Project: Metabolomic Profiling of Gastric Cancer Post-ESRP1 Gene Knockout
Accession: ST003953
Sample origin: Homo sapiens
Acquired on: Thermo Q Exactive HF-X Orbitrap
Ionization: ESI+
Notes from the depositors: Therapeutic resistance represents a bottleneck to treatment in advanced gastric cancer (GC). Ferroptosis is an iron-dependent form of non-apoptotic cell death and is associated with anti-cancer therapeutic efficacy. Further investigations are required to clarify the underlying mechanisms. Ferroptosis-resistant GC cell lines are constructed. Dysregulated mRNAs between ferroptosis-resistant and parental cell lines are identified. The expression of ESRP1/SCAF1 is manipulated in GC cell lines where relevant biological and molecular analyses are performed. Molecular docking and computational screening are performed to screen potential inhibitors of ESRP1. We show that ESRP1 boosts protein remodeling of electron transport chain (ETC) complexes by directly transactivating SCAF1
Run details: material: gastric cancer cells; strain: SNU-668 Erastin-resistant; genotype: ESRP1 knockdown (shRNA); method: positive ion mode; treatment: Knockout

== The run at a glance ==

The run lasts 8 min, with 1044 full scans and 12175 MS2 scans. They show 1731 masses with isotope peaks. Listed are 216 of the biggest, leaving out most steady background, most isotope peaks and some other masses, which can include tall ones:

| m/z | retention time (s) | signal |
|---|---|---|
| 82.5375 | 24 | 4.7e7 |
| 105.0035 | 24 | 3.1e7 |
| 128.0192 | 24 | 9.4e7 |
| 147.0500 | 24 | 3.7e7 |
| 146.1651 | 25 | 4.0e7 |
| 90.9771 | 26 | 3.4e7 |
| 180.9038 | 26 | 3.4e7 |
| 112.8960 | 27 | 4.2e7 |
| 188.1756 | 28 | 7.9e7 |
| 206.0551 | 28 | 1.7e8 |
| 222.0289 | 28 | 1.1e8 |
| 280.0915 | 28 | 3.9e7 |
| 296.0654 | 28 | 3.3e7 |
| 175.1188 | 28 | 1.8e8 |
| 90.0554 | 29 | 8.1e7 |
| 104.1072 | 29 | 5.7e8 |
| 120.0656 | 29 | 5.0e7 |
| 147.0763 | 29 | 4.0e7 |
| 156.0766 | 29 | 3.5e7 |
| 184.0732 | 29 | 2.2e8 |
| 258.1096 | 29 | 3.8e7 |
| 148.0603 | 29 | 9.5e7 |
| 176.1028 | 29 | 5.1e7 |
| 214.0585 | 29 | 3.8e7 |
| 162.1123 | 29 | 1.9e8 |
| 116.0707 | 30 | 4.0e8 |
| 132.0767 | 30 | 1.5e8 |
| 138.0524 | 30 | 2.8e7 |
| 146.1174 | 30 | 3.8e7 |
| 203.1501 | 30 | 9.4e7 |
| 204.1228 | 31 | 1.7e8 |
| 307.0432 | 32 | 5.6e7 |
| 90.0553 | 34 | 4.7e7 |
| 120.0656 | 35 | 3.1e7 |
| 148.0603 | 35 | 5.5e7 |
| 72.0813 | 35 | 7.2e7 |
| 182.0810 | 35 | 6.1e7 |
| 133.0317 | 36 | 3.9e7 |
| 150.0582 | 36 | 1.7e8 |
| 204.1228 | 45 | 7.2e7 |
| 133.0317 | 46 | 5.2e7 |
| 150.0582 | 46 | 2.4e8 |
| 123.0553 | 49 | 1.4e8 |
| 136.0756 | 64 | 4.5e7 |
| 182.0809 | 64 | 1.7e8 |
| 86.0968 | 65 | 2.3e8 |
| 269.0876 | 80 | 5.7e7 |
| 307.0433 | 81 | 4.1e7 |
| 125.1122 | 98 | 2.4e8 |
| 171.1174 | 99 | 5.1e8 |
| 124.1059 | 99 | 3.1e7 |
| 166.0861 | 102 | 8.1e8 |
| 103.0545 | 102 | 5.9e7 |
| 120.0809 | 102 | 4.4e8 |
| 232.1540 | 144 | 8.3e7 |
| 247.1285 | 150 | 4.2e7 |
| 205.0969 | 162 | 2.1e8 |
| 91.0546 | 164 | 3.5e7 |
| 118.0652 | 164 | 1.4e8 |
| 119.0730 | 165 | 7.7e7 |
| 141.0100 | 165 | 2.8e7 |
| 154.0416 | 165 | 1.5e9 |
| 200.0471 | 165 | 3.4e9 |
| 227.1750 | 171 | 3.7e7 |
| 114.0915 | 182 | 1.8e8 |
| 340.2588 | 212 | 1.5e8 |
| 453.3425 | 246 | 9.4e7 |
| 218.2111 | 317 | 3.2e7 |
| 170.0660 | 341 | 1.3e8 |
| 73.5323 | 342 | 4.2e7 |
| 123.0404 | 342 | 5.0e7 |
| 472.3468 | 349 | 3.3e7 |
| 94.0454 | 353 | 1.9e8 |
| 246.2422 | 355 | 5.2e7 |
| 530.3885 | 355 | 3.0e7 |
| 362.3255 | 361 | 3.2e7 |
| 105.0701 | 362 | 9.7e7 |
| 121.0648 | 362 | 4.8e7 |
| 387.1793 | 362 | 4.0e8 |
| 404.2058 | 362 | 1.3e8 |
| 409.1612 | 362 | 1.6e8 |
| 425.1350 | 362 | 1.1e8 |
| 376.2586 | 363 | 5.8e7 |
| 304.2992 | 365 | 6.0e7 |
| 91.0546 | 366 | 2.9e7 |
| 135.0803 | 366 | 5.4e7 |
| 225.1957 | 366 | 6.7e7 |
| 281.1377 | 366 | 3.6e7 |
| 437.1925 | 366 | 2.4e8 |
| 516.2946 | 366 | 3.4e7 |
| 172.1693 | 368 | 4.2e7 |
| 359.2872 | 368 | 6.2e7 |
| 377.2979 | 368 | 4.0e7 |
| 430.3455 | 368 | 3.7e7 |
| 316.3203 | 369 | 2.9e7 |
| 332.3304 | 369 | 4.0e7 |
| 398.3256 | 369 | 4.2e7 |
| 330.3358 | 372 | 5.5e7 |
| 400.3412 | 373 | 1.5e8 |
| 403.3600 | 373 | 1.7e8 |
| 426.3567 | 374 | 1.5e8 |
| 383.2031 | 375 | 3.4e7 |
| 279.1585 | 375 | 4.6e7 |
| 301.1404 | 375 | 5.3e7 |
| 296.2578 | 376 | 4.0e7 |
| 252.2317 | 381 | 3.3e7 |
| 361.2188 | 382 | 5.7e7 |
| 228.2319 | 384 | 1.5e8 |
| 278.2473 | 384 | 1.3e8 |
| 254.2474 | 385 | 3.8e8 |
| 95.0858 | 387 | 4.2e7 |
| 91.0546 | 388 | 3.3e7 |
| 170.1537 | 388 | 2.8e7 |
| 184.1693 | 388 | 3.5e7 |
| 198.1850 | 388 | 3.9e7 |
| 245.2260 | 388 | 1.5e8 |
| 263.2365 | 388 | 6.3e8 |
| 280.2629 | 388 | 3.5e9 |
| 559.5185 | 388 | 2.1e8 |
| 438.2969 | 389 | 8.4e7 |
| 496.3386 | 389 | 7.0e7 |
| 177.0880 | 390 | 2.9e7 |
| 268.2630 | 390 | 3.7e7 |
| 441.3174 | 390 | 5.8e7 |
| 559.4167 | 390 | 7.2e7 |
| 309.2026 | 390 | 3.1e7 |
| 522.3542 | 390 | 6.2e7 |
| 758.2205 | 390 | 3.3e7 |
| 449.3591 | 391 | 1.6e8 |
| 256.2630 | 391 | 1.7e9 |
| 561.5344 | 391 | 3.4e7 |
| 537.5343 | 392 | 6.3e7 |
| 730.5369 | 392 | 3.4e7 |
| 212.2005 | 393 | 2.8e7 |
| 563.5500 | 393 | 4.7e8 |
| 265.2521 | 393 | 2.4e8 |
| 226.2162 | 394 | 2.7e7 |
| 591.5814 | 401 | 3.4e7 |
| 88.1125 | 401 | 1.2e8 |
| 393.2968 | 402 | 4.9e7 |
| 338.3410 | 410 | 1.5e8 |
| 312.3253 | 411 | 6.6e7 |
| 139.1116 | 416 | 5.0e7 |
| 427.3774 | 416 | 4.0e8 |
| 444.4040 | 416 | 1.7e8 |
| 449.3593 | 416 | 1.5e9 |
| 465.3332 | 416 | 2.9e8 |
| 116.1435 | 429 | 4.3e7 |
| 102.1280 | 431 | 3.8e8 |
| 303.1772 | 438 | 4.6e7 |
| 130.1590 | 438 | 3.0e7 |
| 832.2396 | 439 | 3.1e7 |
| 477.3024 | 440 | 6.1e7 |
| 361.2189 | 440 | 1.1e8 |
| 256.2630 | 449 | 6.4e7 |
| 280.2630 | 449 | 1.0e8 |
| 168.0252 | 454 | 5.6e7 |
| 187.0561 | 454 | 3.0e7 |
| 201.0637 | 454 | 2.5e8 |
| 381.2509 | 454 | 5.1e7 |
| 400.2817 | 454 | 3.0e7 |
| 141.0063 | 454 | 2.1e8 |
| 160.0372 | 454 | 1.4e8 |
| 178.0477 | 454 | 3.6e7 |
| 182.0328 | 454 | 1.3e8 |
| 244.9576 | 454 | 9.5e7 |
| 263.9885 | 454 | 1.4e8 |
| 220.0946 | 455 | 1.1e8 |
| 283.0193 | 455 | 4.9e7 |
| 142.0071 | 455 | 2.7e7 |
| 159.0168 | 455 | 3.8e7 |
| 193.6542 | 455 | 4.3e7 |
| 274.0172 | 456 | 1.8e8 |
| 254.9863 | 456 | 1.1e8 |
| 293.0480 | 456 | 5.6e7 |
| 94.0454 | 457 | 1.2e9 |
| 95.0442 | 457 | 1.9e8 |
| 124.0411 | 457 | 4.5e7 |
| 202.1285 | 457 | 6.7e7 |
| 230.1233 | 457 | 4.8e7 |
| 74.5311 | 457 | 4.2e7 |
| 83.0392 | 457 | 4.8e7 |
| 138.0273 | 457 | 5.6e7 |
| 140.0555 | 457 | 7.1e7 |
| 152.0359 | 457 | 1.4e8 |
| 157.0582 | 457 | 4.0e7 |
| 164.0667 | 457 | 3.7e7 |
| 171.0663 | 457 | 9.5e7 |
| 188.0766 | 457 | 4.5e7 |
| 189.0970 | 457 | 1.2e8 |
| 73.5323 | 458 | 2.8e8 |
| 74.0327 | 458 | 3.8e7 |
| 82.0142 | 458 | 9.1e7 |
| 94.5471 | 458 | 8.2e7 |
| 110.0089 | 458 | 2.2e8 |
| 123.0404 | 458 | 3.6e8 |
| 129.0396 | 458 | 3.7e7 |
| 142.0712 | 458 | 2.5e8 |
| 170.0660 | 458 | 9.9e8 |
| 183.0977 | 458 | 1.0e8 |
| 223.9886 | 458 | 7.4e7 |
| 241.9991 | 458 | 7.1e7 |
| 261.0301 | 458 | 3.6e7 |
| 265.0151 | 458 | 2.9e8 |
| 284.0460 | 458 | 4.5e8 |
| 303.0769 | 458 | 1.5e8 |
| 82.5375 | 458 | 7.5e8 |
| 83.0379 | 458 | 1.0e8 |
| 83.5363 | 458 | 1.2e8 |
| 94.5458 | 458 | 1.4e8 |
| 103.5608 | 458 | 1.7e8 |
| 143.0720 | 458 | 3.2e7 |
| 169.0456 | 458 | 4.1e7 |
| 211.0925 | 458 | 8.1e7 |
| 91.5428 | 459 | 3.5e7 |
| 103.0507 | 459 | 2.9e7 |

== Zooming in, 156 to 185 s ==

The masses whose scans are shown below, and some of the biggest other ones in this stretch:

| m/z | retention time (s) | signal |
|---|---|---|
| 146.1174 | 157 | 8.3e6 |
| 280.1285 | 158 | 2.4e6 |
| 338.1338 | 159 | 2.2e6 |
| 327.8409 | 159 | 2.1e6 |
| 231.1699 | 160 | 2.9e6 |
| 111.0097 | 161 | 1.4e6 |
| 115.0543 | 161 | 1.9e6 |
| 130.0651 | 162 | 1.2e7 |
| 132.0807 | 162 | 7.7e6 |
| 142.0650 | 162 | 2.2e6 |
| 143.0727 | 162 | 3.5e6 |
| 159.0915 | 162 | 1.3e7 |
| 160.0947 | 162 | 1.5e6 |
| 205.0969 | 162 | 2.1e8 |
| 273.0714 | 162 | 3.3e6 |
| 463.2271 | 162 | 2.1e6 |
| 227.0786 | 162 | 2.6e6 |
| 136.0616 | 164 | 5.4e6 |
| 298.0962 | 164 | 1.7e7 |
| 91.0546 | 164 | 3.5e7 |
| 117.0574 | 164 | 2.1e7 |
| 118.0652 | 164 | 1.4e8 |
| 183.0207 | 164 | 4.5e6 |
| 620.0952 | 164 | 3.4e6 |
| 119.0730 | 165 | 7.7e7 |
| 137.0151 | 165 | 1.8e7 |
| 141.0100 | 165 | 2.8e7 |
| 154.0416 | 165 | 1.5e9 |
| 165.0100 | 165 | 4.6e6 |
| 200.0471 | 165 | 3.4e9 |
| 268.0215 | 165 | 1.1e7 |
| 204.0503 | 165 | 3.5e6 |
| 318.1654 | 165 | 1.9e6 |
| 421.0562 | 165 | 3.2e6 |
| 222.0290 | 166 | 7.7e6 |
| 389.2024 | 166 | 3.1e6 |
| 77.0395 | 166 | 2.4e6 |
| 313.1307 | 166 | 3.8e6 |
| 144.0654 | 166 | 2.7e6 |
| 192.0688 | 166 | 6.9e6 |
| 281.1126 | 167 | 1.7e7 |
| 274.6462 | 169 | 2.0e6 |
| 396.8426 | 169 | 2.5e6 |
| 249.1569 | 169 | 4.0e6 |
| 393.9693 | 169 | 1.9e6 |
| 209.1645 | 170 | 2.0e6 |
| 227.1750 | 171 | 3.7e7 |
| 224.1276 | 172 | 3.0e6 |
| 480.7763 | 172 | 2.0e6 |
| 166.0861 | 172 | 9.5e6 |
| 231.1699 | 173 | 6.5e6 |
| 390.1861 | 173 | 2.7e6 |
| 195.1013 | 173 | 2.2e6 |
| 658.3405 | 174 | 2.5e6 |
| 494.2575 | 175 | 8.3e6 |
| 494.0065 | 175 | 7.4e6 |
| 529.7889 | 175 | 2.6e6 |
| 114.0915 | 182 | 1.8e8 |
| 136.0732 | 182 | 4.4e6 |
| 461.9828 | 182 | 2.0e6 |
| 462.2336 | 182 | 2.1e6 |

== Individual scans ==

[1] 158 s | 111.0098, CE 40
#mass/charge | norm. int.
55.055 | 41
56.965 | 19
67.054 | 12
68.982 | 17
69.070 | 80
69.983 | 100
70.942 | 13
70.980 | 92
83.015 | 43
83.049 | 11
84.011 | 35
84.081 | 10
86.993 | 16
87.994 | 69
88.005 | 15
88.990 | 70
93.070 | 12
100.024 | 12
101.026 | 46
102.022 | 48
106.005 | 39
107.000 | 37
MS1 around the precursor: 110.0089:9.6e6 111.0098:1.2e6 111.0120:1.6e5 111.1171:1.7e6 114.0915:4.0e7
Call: Mass differences fit CO to 83.015. The spectrum may be mixed.

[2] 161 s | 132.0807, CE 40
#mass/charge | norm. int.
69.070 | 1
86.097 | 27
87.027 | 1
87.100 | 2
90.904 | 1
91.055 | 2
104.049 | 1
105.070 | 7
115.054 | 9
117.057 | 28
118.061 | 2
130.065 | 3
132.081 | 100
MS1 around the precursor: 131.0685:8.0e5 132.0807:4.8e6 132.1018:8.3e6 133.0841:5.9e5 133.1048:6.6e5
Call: Ion formula C9H10N+; adduct and structure open. Estimated probability 1.00. Likely class: Indoles and derivatives.
Annotated peaks: 132.081 = C9H10N+ (precursor) | 117.057 = C8H7N+• | 115.054 = C9H7+ (loss of NH3) | 105.070 = C8H9+ (loss of HCN) | 91.055 = C7H7+ (loss of C2H3N)

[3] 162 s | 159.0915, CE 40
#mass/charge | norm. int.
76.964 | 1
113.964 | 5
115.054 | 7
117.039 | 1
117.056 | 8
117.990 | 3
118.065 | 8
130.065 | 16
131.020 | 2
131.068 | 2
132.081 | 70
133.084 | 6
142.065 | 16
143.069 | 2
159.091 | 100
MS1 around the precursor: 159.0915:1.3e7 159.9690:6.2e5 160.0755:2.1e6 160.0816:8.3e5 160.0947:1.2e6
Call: Ion formula C10H11N2+; adduct and structure open. Estimated probability 0.99.
Possible structures for C10H10N2 [M+H]+ (probability): 2-(1H-indol-3-yl)ethanimine, N=CCc1c[nH]c2ccccc12 (18%) | 1,2,3,4-tetrahydropyrrolo[2,3-b]indole, c1ccc2c3c([nH]c2c1)NCC3 (10%) | 3-(aziridin-2-yl)-1H-indole, c1ccc2c(C3CN3)c[nH]c2c1 (6%) | none of these (66%)
Annotated peaks: 159.091 = C10H11N2+ (precursor) | 142.065 = C10H8N+ (loss of NH3) | 132.081 = C9H10N+ (loss of HCN) | 130.065 = C9H8N+ (loss of CH3N) | 118.065 = C8H8N+ (loss of C2H3N) | 115.054 = C9H7+ (loss of CH4N2)

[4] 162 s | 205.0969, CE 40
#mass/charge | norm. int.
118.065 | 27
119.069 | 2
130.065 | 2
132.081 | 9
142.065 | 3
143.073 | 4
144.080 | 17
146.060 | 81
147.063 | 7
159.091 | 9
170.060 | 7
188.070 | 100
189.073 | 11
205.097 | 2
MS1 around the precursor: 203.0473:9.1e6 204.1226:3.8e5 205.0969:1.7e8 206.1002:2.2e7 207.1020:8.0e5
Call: [M+H]+, C11H12N2O2, C(c1c[nH]c2ccccc12)C(N)C(=O)O, Tryptophan [level 2] Ambiguous: O=C(O)CNCc1c[nH]c2ccccc12 fits too. Compound class: Organoheterocyclic compounds / Indoles and derivatives.
Annotated peaks: 205.097 = C11H13N2O2+ (precursor) | 188.070 = C11H10NO2+ (loss of NH3) | 170.060 = C11H8NO+ (loss of H2O + NH3) | 159.091 = C10H11N2+ (loss of CH2O2) | 146.060 = C9H8NO+ (loss of C2H5NO) | 144.080 = C10H10N+ (loss of CH3NO2) | 142.065 = C10H8N+ (loss of CH5NO2) | 132.081 = C9H10N+ (loss of C2H3NO2) | 130.065 = C9H8N+ (loss of C2H5NO2) | 118.065 = C8H8N+ (loss of C3H5NO2)

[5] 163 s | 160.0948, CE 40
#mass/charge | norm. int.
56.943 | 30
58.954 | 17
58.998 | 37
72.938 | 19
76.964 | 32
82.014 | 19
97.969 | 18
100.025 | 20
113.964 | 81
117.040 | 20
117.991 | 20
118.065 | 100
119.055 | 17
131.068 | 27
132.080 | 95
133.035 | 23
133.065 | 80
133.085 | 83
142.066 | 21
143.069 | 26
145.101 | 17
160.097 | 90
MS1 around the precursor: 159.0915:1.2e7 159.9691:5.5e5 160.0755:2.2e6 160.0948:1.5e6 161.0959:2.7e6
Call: Ion formula C10H11N2+; adduct and structure open. What was isolated is the M+1 isotope of that ion. The spectrum may be mixed.

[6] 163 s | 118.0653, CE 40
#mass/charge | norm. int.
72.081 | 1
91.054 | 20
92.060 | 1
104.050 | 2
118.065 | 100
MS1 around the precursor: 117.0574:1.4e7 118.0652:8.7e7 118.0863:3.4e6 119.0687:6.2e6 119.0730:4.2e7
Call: Ion formula C8H8N+; adduct and structure open. Estimated probability 0.98.
Annotated peaks: 118.065 = C8H8N+ (precursor) | 104.050 = C7H6N+ (loss of CH2) | 91.054 = C7H7+ (loss of HCN)

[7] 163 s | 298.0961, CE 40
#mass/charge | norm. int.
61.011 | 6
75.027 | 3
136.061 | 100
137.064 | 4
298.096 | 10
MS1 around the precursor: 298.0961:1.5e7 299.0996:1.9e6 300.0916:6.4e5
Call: 5'-methylthioadenosine, C11H15N5O3S, [M+H]+, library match (level 2). SMILES CSCC1OC(n2cnc3c(N)ncnc32)C(O)C1O. Compound class: Nucleosides, nucleotides, and analogues > 5-deoxyribonucleosides.
Annotated peaks: 298.096 = C11H16N5O3S+ (precursor) | 136.061 = C5H6N5+ protonated adenine | 75.027 = C3H7S+ | 61.011 = C2H5S+

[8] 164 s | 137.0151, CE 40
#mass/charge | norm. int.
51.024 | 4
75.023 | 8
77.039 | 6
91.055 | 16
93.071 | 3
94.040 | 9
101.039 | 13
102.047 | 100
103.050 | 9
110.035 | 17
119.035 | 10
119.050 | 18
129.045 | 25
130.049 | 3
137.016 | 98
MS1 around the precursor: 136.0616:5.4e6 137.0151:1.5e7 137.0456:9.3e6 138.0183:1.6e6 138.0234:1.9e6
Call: Ion formula C8H6Cl+; adduct and structure open. Possibly formed in the source. Estimated probability 0.94.
Annotated peaks: 137.016 = C8H6Cl+ (precursor) | 102.047 = C8H6+• | 101.039 = C8H5+ (loss of HCl) | 77.039 = C6H5+ (loss of C2HCl)

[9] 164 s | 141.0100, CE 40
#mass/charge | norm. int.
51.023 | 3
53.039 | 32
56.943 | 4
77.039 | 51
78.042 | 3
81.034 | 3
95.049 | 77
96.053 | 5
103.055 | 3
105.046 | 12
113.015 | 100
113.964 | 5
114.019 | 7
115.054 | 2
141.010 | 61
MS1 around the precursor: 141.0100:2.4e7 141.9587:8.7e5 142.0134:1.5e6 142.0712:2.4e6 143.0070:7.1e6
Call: C7H6ClO+; most likely C7H5ClO as [M+H]+. No structure assigned. Estimated probability 0.96. Likely class: Benzene and substituted derivatives.
Possible structures for C7H5ClO [M+H]+ (probability): 4-Chlorobenzaldehyde, O=Cc1ccc(Cl)cc1 (22%) | 2-Chlorobenzaldehyde, O=Cc1ccccc1Cl (15%) | 3-chlorobenzaldehyde, O=Cc1cccc(Cl)c1 (14%) | none of these (49%)
Annotated peaks: 141.010 = C7H6ClO+ (precursor) | 113.015 = C6H6Cl+ (loss of CO) | 77.039 = C6H5+ (loss of CHClO) | 53.039 = C4H5+ (loss of C3HClO)

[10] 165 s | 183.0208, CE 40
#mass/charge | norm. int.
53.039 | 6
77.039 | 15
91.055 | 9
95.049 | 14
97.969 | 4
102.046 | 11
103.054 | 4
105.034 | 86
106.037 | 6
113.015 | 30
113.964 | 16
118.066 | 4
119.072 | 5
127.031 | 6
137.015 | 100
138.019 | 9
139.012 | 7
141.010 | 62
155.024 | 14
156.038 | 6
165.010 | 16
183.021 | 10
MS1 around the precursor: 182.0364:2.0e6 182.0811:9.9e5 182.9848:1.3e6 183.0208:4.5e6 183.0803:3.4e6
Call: Ion formula C9H8ClO2+; adduct and structure open. Estimated probability 0.93.
Annotated peaks: 183.021 = C9H8ClO2+ (precursor) | 165.010 = C9H6ClO+ (loss of H2O) | 141.010 = C7H6ClO+ (loss of C2H2O) | 137.015 = C8H6Cl+ (loss of CH2O2) | 127.031 = C7H8Cl+ (loss of C2O2) | 113.015 = C6H6Cl+ (loss of C3H2O2) | 105.034 = C7H5O+ (loss of C2H3ClO) | 102.046 = C8H6+• | 95.049 = C6H7O+ (loss of C3HClO) | 91.055 = C7H7+ (loss of C2HClO2) | 77.039 = C6H5+ | 53.039 = C4H5+

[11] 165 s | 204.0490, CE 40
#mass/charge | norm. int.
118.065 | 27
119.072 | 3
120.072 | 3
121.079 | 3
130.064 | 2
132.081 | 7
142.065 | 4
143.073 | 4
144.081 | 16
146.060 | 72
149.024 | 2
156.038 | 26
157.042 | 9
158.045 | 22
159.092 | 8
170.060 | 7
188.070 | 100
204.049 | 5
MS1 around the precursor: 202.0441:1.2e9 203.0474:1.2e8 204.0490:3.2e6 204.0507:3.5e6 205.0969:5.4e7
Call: Ion formula C6H7N5NaO2+; adduct and structure open. This ion alone may not settle the call. Much of the strong signal is not assigned to this ion.

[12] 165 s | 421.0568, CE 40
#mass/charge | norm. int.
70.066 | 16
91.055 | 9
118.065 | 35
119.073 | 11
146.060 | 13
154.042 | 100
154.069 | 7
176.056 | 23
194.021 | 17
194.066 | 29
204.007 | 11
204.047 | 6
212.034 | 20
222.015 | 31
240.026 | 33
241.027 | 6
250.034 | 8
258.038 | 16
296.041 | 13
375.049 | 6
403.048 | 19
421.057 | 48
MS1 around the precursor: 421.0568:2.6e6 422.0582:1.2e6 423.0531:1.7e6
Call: Mass differences fit H2O to 403.048. Fragments with one fitting formula: 118.065 C8H8N+, 91.055 C7H7+, 70.066 C4H8N+.

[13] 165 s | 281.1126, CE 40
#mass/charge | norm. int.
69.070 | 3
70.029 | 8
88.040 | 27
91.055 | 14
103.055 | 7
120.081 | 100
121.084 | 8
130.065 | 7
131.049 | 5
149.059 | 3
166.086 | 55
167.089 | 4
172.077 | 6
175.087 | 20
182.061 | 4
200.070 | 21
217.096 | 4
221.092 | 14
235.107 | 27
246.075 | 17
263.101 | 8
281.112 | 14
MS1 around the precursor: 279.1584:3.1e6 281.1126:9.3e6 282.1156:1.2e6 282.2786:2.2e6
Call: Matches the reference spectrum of Asp-Phe. Formula C13H16N2O5, ion [M+H]+, structure NC(CC(=O)O)C(=O)NC(Cc1ccccc1)C(=O)O. Class: Carboxylic acids and derivatives.
Annotated peaks: 281.112 = C13H17N2O5+ (precursor) | 235.107 = C12H15N2O3+ (loss of CH2O2) | 221.092 = C11H13N2O3+ (loss of C2H4O2) | 200.070 = C12H10NO2+ | 182.061 = C12H8NO+ | 175.087 = C10H11N2O+ | 172.077 = C11H10NO+ | 166.086 = C9H12NO2+ | 131.049 = C9H7O+ | 130.065 = C9H8N+ | 120.081 = C8H10N+ phenylalanine immonium | 103.055 = C8H7+ | 91.055 = C7H7+ benzyl/tropylium | 88.040 = C3H6NO2+ | 70.029 = C3H4NO+

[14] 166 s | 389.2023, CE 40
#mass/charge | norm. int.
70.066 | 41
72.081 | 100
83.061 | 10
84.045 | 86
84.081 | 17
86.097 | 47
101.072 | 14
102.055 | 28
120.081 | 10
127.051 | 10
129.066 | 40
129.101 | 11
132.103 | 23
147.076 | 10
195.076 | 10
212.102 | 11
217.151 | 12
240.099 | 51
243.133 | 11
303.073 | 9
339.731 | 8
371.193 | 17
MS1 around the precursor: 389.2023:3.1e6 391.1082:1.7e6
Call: C16H29N4O7+; most likely C16H28N4O7 as [M+H]+. No structure assigned. Estimated probability 0.95.
Possible structures for C16H28N4O7 [M+H]+ (probability): Gln-Glu-Ile, CCC(C)C(NC(=O)C(CCC(=O)O)NC(=O)C(N)CCC(N)=O)C(=O)O (6%) | Glu-Gln-Ile, CCC(C)C(NC(=O)C(CCC(N)=O)NC(=O)C(N)CCC(=O)O)C(=O)O (4%) | none of these (90%)
Annotated peaks: 371.193 = C16H27N4O6+ (loss of H2O) | 240.099 = C10H14N3O4+ | 147.076 = C5H11N2O3+ | 132.103 = C6H14NO2+ | 129.066 = C5H9N2O2+ | 127.051 = C5H7N2O2+ | 120.081 = C8H10N+ | 102.055 = C4H8NO2+ | 101.072 = C4H9N2O+ | 86.097 = C5H12N+ | 84.081 = C5H10N+ | 84.045 = C4H6NO+ | 83.061 = C4H7N2+ | 72.081 = C4H10N+ | 70.066 = C4H8N+

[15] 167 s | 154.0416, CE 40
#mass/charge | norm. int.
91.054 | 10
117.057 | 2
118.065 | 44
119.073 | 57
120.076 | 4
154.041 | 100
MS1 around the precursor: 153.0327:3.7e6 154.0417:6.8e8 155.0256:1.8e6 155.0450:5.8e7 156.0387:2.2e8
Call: Ion formula C8H9ClN+; adduct and structure open. Possibly formed in the source. Estimated probability 0.99.
Annotated peaks: 154.041 = C8H9ClN+ (precursor) | 119.073 = C8H9N+• | 118.065 = C8H8N+ (loss of HCl) | 91.054 = C7H7+ (loss of CH2ClN)

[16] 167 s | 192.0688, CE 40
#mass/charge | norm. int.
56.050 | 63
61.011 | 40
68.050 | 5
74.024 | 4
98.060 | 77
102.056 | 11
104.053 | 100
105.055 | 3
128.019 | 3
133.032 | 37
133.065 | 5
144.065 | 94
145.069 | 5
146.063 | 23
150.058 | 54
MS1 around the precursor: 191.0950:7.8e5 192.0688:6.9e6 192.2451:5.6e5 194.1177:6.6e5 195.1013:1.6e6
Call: Level 2: N-acetyl-dl-methionine | C7H13NO3S | [M+H]+ | C(CC(NC(C)=O)C(=O)O)SC The spectrum does not separate it from CCCC(=O)NC(CS)C(=O)O.
Annotated peaks: 150.058 = C5H12NO2S+ (loss of C2H2O) | 146.063 = C6H12NOS+ (loss of CH2O2) | 144.065 = C6H10NO3+ (loss of CH4S) | 133.032 = C5H9O2S+ (loss of C2H5NO) | 104.053 = C4H10NS+ (loss of C3H4O3) | 102.056 = C4H8NO2+ (loss of C3H6OS) | 98.060 = C5H8NO+ (loss of C2H6O2S) | 61.011 = C2H5S+ | 56.050 = C3H6N+

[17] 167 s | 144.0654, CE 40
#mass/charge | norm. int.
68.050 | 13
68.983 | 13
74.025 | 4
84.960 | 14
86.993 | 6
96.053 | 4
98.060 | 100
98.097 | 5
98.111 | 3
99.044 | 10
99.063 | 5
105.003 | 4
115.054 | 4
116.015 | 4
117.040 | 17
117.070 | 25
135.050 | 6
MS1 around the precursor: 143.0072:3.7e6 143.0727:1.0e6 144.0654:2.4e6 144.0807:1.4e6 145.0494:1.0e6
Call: Elutes with scan 16, whose fragments include this mass, so it may be a piece broken off in the ion source. Going by this scan only: Ion formula C6H10NO3+; adduct and structure open. Possibly formed in the source. Estimated probability 0.94.
Annotated peaks: 99.044 = C5H7O2+ (loss of CH3NO) | 98.060 = C5H8NO+ (loss of CH2O2) | 74.025 = C2H4NO2+ (loss of C4H6O) | 68.050 = C4H6N+ (loss of C2H4O3)

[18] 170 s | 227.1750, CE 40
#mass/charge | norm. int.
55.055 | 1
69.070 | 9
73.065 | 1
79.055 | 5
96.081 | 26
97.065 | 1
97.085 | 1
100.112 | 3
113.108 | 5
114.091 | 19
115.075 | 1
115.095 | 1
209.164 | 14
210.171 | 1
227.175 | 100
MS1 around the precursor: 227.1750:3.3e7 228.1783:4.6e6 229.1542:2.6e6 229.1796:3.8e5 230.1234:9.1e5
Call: Ion formula C12H23N2O2+; adduct and structure open. Estimated probability 0.99.
Annotated peaks: 227.175 = C12H23N2O2+ (precursor) | 209.164 = C12H21N2O+ (loss of H2O) | 114.091 = C6H12NO+ | 113.108 = C6H13N2+ | 100.112 = C6H14N+ | 97.065 = C6H9O+ | 96.081 = C6H10N+ | 79.055 = C6H7+ | 69.070 = C5H9+ | 55.055 = C4H7+

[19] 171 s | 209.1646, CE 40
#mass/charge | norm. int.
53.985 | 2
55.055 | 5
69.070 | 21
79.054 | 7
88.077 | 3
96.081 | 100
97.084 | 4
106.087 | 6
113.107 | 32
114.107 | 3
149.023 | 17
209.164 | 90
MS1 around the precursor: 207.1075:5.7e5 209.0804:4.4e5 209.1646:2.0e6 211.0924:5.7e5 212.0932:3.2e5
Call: Appears at about the same time as scan 18, and together they fit one molecule, C12H22N2O2, as [M+H]+ there and [M+H-H2O]+ here. The ion is then C12H21N2O+.
Possible structures for C12H20N2O [M+H]+ (probability): 1-(3,4,5,6-tetrahydro-2H-azepin-7-yl)azepan-2-one, O=C1CCCCCN1C1=NCCCCC1 (12%) | none of these (88%)
Annotated peaks: 209.164 = C12H21N2O+ (precursor) | 113.107 = C6H13N2+ (loss of C6H8O) | 96.081 = C6H10N+ | 79.054 = C6H7+ | 69.070 = C5H9+ | 55.055 = C4H7+

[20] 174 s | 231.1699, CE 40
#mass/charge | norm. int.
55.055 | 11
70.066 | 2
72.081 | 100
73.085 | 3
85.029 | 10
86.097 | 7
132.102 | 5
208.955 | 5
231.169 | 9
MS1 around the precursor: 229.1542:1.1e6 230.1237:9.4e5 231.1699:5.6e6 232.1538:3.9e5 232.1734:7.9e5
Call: Neutral formula C11H22N2O3 ([M+H]+); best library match ValylIsoleucine, SMILES O=C(NC(C(=O)O)C(C)CC)C(N)C(C)C. A positional isomer or stereoisomer could give the same spectrum. Compound class: Carboxylic acids and derivatives.
Annotated peaks: 231.169 = C11H23N2O3+ (precursor) | 132.102 = C6H14NO2+ (loss of C5H9NO) | 86.097 = C5H12N+ | 72.081 = C4H10N+ | 70.066 = C4H8N+ | 55.055 = C4H7+

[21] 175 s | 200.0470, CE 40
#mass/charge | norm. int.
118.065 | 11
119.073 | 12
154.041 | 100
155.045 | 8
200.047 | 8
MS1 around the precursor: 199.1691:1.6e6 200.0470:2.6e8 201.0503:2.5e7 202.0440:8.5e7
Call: [M+H]+ of Fenclonine (C9H10ClNO2); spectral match. c1(CC(N)C(=O)O)ccc(Cl)cc1. (Organic acids and derivatives > Carboxylic acids and derivatives).
Annotated peaks: 200.047 = C9H11ClNO2+ (precursor) | 154.041 = C8H9ClN+ (loss of CH2O2) | 119.073 = C8H9N+• | 118.065 = C8H8N+ (loss of CH3ClO2)

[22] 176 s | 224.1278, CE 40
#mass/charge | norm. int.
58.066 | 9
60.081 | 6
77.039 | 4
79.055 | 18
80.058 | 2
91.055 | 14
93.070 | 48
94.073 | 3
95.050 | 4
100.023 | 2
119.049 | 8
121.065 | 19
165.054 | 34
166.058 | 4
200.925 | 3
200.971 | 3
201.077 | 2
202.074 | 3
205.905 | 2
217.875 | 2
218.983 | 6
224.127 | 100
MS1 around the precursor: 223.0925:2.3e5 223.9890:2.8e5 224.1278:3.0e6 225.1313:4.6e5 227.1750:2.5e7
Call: Ion formula C12H18NO3+; adduct and structure open. Estimated probability 1.00.
Possible structures for C12H18NO3 [M]+ (probability): tyrosine betaine, C[N+](C)(C)C(Cc1ccc(O)cc1)C(=O)O (10%) | C[N+](C)(C)CC(OC(=O)O)c1ccccc1 (in silico) (5%) | none of these (85%)
Annotated peaks: 224.127 = C12H18NO3+ (precursor) | 165.054 = C9H9O3+ (loss of C3H9N) | 121.065 = C8H9O+ | 119.049 = C8H7O+ | 95.050 = C6H7O+ | 93.070 = C7H9+ | 91.055 = C7H7+ | 79.055 = C6H7+ | 77.039 = C6H5+ | 60.081 = C3H10N+ | 58.066 = C3H8N+

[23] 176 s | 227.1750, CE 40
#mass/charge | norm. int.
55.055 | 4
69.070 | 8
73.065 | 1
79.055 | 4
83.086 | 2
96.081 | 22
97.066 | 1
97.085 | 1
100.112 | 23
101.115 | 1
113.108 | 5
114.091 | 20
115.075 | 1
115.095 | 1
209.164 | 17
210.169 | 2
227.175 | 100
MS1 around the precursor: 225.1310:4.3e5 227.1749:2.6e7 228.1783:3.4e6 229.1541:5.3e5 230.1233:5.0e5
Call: Ion formula C12H23N2O2+; adduct and structure open. Estimated probability 0.99.
Annotated peaks: 227.175 = C12H23N2O2+ (precursor) | 209.164 = C12H21N2O+ (loss of H2O) | 114.091 = C6H12NO+ | 113.108 = C6H13N2+ | 100.112 = C6H14N+ | 97.066 = C6H9O+ | 96.081 = C6H10N+ | 83.086 = C6H11+ | 79.055 = C6H7+ | 69.070 = C5H9+ | 55.055 = C4H7+

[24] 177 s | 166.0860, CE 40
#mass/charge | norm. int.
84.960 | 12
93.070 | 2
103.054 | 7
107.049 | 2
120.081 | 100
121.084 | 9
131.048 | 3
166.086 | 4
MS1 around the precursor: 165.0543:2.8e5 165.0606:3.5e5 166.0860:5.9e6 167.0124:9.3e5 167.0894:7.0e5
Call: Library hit: Phenylalanine; C9H11NO2; [M+H]+; NC(Cc1ccccc1)C(=O)O. A positional isomer or stereoisomer could give the same spectrum. Class: Carboxylic acids and derivatives.
Annotated peaks: 166.086 = C9H12NO2+ (precursor) | 131.048 = C9H7O+ (loss of H2O + NH3) | 120.081 = C8H10N+ (loss of CH2O2) | 107.049 = C7H7O+ (loss of C2H5NO) | 103.054 = C8H7+ (loss of CH5NO2) | 93.070 = C7H9+ (loss of C2H3NO2)

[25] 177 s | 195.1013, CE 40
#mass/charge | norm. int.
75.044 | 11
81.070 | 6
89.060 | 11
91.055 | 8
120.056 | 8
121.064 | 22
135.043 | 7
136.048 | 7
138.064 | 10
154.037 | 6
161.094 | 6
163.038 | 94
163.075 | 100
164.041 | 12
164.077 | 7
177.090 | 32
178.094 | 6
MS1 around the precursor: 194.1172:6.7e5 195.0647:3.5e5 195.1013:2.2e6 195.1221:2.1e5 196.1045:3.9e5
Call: Ion formula C11H15O3+; adduct and structure open. This ion alone may not settle the call. Estimated probability 0.93.
Annotated peaks: 177.090 = C11H13O2+ (loss of H2O) | 163.075 = C10H11O2+ (loss of CH4O) | 121.064 = C8H9O+ (loss of C3H6O2) | 91.055 = C7H7+ | 81.070 = C6H9+ | 75.044 = C3H7O2+

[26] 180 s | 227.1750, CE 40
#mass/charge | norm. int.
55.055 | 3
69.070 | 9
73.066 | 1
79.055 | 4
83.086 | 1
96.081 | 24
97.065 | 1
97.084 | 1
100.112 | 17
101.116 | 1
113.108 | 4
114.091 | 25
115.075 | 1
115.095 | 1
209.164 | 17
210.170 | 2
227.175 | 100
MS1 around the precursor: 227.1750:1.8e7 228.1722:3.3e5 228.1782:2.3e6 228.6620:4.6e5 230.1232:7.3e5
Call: Ion formula C12H23N2O2+; adduct and structure open. Estimated probability 0.99.
Annotated peaks: 227.175 = C12H23N2O2+ (precursor) | 209.164 = C12H21N2O+ (loss of H2O) | 114.091 = C6H12NO+ | 113.108 = C6H13N2+ | 100.112 = C6H14N+ | 97.065 = C6H9O+ | 96.081 = C6H10N+ | 83.086 = C6H11+ | 79.055 = C6H7+ | 69.070 = C5H9+ | 55.055 = C4H7+

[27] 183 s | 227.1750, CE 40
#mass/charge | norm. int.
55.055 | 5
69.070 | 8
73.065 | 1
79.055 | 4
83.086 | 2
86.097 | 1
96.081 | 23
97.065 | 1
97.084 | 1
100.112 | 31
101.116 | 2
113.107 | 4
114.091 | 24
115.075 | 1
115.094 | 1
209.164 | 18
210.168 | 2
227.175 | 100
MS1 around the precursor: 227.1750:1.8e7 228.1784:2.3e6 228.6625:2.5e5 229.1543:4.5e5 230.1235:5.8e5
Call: Ion formula C12H23N2O2+; adduct and structure open. Estimated probability 0.99.
Annotated peaks: 227.175 = C12H23N2O2+ (precursor) | 209.164 = C12H21N2O+ (loss of H2O) | 114.091 = C6H12NO+ | 113.107 = C6H13N2+ | 100.112 = C6H14N+ | 97.065 = C6H9O+ | 96.081 = C6H10N+ | 83.086 = C6H11+ | 79.055 = C6H7+ | 69.070 = C5H9+ | 55.055 = C4H7+

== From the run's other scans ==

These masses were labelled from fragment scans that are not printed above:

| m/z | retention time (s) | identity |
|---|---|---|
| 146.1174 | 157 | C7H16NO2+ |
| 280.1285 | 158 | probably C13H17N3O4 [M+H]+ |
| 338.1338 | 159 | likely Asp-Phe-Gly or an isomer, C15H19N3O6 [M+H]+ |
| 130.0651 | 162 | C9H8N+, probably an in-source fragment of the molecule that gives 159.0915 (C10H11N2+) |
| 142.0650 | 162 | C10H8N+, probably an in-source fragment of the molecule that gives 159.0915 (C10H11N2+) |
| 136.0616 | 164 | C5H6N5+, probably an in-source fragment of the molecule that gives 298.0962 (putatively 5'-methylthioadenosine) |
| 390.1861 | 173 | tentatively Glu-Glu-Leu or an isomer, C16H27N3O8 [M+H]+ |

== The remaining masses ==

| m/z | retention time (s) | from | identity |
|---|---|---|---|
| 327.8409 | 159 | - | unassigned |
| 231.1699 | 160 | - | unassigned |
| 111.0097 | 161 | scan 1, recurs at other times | unassigned (perhaps background, or a peak's tail) |
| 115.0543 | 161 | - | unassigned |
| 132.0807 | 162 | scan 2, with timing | C9H10N+, probably an in-source fragment of the molecule that gives 159.0915 (C10H11N2+) |
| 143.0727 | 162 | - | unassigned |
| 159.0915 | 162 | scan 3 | C10H11N2+ |
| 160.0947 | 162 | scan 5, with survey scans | probably an isotope peak of 159.0915 |
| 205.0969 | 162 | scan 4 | putatively Tryptophan or an isomer, C11H12N2O2 [M+H]+ |
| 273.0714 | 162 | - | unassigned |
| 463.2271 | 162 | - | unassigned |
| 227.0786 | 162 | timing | probably [M+Na]+ of the molecule that gives 205.0969 (putatively Tryptophan or an isomer) |
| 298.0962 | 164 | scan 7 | putatively 5'-methylthioadenosine, C11H15N5O3S [M+H]+ |
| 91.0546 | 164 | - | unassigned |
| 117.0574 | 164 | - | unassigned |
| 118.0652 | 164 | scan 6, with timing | C8H8N+, probably an in-source fragment of the molecule that gives 200.0471 (putatively Fenclonine), often an added standard |
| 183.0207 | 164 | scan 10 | C9H8ClO2+ |
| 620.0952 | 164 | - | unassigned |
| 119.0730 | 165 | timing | probably an in-source fragment of the molecule that gives 200.0471 (putatively Fenclonine), often an added standard |
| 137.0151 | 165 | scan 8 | probably C8H6Cl+ |
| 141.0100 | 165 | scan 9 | probably C7H5ClO [M+H]+ |
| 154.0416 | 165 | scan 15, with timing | C8H9ClN+, probably an in-source fragment of the molecule that gives 200.0471 (putatively Fenclonine), often an added standard |
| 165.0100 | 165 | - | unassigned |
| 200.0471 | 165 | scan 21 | putatively Fenclonine, C9H10ClNO2 [M+H]+, often an added standard |
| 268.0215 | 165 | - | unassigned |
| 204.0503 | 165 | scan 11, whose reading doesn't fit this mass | unassigned |
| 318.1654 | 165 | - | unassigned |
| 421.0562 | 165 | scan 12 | unassigned |
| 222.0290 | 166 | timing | probably [M+Na]+ of the molecule that gives 200.0471 (putatively Fenclonine), often an added standard |
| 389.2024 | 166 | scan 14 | probably C16H28N4O7 [M+H]+ |
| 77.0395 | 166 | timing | probably an in-source fragment of the molecule that gives 141.0100 (C7H5ClO) |
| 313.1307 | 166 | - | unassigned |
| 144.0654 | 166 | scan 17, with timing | C6H10NO3+, probably an in-source fragment of the molecule that gives 192.0688 (putatively N-acetyl-dl-methionine or an isomer) |
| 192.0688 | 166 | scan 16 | putatively N-acetyl-dl-methionine or an isomer, C7H13NO3S [M+H]+ |
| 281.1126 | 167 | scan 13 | putatively Asp-Phe, C13H16N2O5 [M+H]+ |
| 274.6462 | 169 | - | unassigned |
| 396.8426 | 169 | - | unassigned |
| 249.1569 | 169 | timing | probably [M+Na]+ of the molecule that gives 227.1750 (C12H22N2O2) |
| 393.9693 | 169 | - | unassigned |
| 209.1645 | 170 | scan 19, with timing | probably [M+H-H2O]+ of the molecule that gives 227.1750 (C12H22N2O2) |
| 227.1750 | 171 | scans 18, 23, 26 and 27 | C12H23N2O2+, which with 249.1569 and 209.1645 fits [M+H]+ of C12H22N2O2 |
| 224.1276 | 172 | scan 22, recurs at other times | C12H18NO3+ (perhaps background, or a peak's tail) |
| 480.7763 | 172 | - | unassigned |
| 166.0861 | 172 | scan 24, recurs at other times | putatively Phenylalanine, C9H11NO2 [M+H]+ (perhaps background, or a peak's tail) |
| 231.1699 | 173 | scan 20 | putatively ValylIsoleucine or an isomer, C11H22N2O3 [M+H]+ |
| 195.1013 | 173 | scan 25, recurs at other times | probably C11H15O3+ (perhaps background, or a peak's tail) |
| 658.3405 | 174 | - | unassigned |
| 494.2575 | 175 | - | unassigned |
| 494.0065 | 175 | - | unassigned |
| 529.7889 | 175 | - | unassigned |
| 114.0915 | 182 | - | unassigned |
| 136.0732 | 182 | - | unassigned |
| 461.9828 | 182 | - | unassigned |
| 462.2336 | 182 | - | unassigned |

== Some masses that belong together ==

- At 162 s, 2 masses probably come from one molecule, putatively Tryptophan or an isomer (C11H12N2O2): 205.0969 [M+H]+ and 227.0786 [M+Na]+.
- At 164 s, 2 masses probably come from one molecule, putatively 5'-methylthioadenosine (C11H15N5O3S): 298.0962 [M+H]+ and 136.0616 fragment.
- At 165 s, 5 masses probably come from one molecule, putatively Fenclonine (C9H10ClNO2), often an added standard: 200.0471 [M+H]+, 222.0290 [M+Na]+, 118.0652 fragment, 119.0730 fragment and 154.0416 fragment.
- At 165 s, 2 masses probably come from one molecule, C7H5ClO: 141.0100 [M+H]+ and 77.0395 fragment.
- At 166 s, 2 masses probably come from one molecule, putatively N-acetyl-dl-methionine or an isomer (C7H13NO3S): 192.0688 [M+H]+ and 144.0654 fragment.
- At 171 s, 3 masses probably come from one molecule, C12H22N2O2: 227.1750 [M+H]+, 249.1569 [M+Na]+ and 209.1645 [M+H-H2O]+.